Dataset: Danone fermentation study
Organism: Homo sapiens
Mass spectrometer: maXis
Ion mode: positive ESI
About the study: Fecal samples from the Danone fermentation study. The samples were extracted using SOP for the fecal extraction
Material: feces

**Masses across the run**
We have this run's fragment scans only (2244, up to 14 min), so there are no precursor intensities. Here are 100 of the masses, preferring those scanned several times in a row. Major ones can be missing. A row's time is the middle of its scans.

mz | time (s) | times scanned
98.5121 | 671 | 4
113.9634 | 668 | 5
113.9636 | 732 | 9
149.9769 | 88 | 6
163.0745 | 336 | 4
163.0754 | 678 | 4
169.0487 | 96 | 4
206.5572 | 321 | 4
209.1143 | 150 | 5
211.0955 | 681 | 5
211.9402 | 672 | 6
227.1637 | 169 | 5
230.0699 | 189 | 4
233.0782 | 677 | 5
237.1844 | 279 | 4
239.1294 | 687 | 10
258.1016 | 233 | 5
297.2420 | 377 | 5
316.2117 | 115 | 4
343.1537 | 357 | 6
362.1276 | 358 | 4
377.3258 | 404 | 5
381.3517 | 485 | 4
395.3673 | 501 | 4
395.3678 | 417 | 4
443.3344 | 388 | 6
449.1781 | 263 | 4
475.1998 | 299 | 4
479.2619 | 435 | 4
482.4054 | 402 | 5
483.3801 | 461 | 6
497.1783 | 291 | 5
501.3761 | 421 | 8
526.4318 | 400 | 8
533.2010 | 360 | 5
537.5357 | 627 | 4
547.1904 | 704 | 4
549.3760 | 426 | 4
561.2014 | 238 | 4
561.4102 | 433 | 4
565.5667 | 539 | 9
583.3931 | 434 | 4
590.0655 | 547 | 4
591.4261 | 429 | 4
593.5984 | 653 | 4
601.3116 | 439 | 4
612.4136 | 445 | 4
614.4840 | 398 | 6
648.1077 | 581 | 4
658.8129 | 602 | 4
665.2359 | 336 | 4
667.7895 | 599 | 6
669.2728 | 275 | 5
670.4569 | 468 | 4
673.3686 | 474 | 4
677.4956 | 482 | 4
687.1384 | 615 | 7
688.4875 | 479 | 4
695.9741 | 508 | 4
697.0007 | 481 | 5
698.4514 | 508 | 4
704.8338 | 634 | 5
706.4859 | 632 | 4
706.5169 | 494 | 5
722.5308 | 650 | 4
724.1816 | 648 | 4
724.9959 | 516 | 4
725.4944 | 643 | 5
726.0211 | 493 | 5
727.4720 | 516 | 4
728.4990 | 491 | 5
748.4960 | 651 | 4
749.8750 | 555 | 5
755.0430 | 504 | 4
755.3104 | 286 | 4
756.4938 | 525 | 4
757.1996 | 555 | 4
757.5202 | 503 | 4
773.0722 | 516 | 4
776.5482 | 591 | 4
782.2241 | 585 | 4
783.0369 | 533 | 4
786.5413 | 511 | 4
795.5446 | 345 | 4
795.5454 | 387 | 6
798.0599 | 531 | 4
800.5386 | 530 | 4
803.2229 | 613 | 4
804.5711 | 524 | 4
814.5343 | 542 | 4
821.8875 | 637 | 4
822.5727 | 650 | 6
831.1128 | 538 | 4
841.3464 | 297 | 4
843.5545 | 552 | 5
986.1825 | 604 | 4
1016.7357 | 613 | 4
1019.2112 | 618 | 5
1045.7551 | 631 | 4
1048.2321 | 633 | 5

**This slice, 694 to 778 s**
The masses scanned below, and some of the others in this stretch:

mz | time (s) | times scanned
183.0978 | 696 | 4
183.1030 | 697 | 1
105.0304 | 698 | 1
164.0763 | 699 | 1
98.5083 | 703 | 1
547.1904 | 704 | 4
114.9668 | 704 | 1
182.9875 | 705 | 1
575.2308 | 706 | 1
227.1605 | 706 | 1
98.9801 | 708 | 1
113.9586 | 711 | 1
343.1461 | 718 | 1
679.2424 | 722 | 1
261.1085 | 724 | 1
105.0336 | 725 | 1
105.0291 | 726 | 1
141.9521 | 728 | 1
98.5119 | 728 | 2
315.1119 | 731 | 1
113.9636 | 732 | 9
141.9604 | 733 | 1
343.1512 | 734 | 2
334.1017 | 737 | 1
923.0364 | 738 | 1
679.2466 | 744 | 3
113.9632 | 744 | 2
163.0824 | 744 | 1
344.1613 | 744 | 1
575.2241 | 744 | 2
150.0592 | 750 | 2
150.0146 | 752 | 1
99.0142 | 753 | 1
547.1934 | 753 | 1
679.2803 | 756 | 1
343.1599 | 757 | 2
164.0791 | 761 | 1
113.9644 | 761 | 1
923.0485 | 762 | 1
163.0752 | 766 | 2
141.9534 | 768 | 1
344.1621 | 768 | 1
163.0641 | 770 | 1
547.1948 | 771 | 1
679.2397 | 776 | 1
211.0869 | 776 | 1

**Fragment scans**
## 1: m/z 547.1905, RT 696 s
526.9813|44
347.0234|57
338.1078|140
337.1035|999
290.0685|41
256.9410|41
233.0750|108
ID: Best ion formula, uncertain: C30H31N2O6S+. A better scan would help confirm this. (p = 0.78).
Peak assignments: 233.0750 C12H13N2OS+; 290.0685 C11H16NO6S+; 337.1035 C24H17S+

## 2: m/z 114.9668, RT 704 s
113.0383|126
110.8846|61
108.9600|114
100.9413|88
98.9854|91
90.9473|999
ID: Likely inorganic or metal-containing ion. (p = 0.80)

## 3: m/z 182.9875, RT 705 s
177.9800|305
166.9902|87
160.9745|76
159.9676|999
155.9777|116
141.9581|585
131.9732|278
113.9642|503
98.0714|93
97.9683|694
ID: Likely inorganic or metal-containing ion. (p = 0.80)

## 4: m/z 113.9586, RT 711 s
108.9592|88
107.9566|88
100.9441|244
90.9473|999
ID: Likely inorganic or metal-containing ion. A better scan would help confirm this. (p = 0.65)

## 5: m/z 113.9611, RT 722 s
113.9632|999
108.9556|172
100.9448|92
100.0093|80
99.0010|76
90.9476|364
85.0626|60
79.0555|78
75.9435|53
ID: Likely inorganic or metal-containing ion. (p = 0.80)

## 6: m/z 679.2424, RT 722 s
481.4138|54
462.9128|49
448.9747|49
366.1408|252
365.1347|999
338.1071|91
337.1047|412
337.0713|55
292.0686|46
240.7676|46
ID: Best ion formula, uncertain: C35H35N8O5S+. A better scan would help confirm this. (p = 0.73).
Chance of each structure for C35H34N8O5S [M+H]+: [C-]#[N+]C(=Cc1cc2c(s1)-c1ccc(N(C)CCOC(=O)NCc3ccc(COc4nc(N)nc5nc[nH]c45)cc3)cc1C2(C)C)C(=O)OC 13%; COC(=O)C(C#N)=Cc1cc2c(s1)-c1ccc(N(C)CCOC(=O)NCc3ccc(COc4nc(N)nc5nc[nH]c45)cc3)cc1C2(C)C 6%; not listed 81%
Peak assignments: 292.0686 C11H10N5O5+

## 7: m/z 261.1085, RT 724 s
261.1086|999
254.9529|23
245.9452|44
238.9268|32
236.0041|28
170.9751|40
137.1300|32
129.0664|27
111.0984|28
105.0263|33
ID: Best ion formula, uncertain: C13H18NaO4+. This ion alone may not settle the call.

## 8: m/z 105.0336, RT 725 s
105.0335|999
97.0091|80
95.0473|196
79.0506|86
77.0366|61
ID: C7H5O+; most likely C7H4O as [M+H]+. No structure assigned.

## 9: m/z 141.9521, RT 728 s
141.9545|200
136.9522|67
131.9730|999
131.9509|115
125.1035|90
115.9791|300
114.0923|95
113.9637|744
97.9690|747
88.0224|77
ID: Likely inorganic or metal-containing ion. (p = 0.80)

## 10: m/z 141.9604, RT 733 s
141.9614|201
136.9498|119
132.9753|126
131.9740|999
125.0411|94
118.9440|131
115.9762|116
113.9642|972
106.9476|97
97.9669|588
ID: Likely inorganic or metal-containing ion. (p = 0.80)

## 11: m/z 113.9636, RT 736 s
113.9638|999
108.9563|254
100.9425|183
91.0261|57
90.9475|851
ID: Likely inorganic or metal-containing ion. (p = 0.80)

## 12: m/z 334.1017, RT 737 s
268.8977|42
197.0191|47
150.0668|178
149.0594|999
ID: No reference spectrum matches. Tentative formulas, best first: C16H17FN3O2S+ 0.30.

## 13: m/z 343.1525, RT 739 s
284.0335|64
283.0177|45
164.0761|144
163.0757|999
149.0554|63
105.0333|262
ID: Likely Di(propylene glycol) dibenzoate, CC(COCC(C)OC(=O)c1ccccc1)OC(=O)c1ccccc1 or a close isomer (C20H22O5, [M+H]+). A better scan would help confirm this. (p = 0.79).
Chance of each structure for C20H22O5 [M+H]+: Di(propylene glycol) dibenzoate, CC(COCC(C)OC(=O)c1ccccc1)OC(=O)c1ccccc1 39%; 2-(2-benzoyloxypropoxy)propyl benzoate, CC(COC(=O)c1ccccc1)OCC(C)OC(=O)c1ccccc1 9%; 3-(3-benzoyloxypropoxy)propyl benzoate, O=C(OCCCOCCCOC(=O)c1ccccc1)c1ccccc1 8%; 2-(1-benzoyloxypropan-2-yloxy)propyl benzoate, CC(COC(=O)c1ccccc1)OC(C)COC(=O)c1ccccc1 7%; not listed 37%
Peak assignments: 105.0333 C7H5O+; 163.0757 C10H11O2+

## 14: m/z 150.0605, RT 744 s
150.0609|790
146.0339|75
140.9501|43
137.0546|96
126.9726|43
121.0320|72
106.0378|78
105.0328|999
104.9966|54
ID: Best ion formula, uncertain: C7H10NaO2+. What was isolated is the M+1 isotope of that ion.

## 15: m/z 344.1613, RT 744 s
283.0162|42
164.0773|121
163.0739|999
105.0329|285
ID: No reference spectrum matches. Tentative formulas, best first: C18H22N3O4+ 0.09.

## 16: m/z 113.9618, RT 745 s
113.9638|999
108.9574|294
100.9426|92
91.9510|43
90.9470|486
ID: Likely inorganic or metal-containing ion. A better scan would help confirm this. (p = 0.57)

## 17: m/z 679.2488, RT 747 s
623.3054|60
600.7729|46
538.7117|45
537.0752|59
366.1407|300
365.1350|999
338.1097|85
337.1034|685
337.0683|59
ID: C35H35N8O5S+; most likely C35H34N8O5S as [M+H]+. No structure assigned. A better scan would help confirm this. (p = 0.72).
Chance of each structure for C35H34N8O5S [M+H]+: [C-]#[N+]C(=Cc1cc2c(s1)-c1ccc(N(C)CCOC(=O)NCc3ccc(COc4nc(N)nc5nc[nH]c45)cc3)cc1C2(C)C)C(=O)OC 21%; COC(=O)C(C#N)=Cc1cc2c(s1)-c1ccc(N(C)CCOC(=O)NCc3ccc(COc4nc(N)nc5nc[nH]c45)cc3)cc1C2(C)C 9%; not listed 70%

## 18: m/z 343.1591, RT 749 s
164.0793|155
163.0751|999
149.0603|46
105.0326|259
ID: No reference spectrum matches. Tentative formulas, best first: C13H27O10+ 0.33.

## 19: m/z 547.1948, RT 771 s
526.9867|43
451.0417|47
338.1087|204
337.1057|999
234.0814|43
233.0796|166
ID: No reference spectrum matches. Tentative formulas, best first: C23H35N2O11S+ 0.11.

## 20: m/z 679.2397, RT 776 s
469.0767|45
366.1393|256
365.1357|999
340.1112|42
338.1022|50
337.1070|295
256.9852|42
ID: Best ion formula, uncertain: C35H35N8O5S+. A better scan would help confirm this. (p = 0.73).
Chance of each structure for C35H34N8O5S [M+H]+: [C-]#[N+]C(=Cc1cc2c(s1)-c1ccc(N(C)CCOC(=O)NCc3ccc(COc4nc(N)nc5nc[nH]c45)cc3)cc1C2(C)C)C(=O)OC 19%; COC(=O)C(C#N)=Cc1cc2c(s1)-c1ccc(N(C)CCOC(=O)NCc3ccc(COc4nc(N)nc5nc[nH]c45)cc3)cc1C2(C)C 10%; not listed 71%

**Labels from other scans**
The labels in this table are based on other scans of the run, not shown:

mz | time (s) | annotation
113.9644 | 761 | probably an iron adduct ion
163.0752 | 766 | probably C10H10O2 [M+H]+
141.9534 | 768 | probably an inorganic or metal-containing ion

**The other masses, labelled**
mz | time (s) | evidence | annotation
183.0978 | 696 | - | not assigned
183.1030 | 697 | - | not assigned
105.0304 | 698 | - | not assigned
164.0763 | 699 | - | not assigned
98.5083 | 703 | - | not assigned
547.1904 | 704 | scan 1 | tentatively C30H31N2O6S+
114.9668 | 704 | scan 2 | probably an inorganic or metal-containing ion
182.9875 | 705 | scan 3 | probably an inorganic or metal-containing ion
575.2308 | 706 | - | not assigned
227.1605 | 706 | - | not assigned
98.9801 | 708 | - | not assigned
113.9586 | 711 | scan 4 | probably an inorganic or metal-containing ion
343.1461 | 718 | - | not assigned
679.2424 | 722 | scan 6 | tentatively C35H35N8O5S+
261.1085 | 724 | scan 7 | tentatively C13H18NaO4+
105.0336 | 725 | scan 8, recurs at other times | probably C7H4O [M+H]+ (perhaps background, or a peak's tail)
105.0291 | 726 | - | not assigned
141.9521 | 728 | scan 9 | probably an inorganic or metal-containing ion
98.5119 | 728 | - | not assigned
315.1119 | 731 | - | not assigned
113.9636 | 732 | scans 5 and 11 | probably an inorganic or metal-containing ion
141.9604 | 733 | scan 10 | probably an inorganic or metal-containing ion
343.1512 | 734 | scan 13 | likely Di(propylene glycol) dibenzoate or an isomer, C20H22O5 [M+H]+, usually a lab contaminant
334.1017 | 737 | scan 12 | not assigned
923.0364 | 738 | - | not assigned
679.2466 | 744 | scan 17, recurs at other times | probably C35H34N8O5S [M+H]+ (perhaps background, or a peak's tail)
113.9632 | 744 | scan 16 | probably an inorganic or metal-containing ion
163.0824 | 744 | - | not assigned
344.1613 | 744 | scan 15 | not assigned
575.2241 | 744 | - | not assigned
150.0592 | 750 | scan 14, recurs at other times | perhaps an isotope peak of C7H10NaO2+ (perhaps background, or a peak's tail)
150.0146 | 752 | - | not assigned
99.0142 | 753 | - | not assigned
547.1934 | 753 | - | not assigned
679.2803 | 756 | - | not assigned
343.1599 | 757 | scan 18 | not assigned
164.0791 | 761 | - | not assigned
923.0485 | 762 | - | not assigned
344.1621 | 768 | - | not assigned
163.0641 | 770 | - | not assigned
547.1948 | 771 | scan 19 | not assigned
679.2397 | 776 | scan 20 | tentatively C35H35N8O5S+
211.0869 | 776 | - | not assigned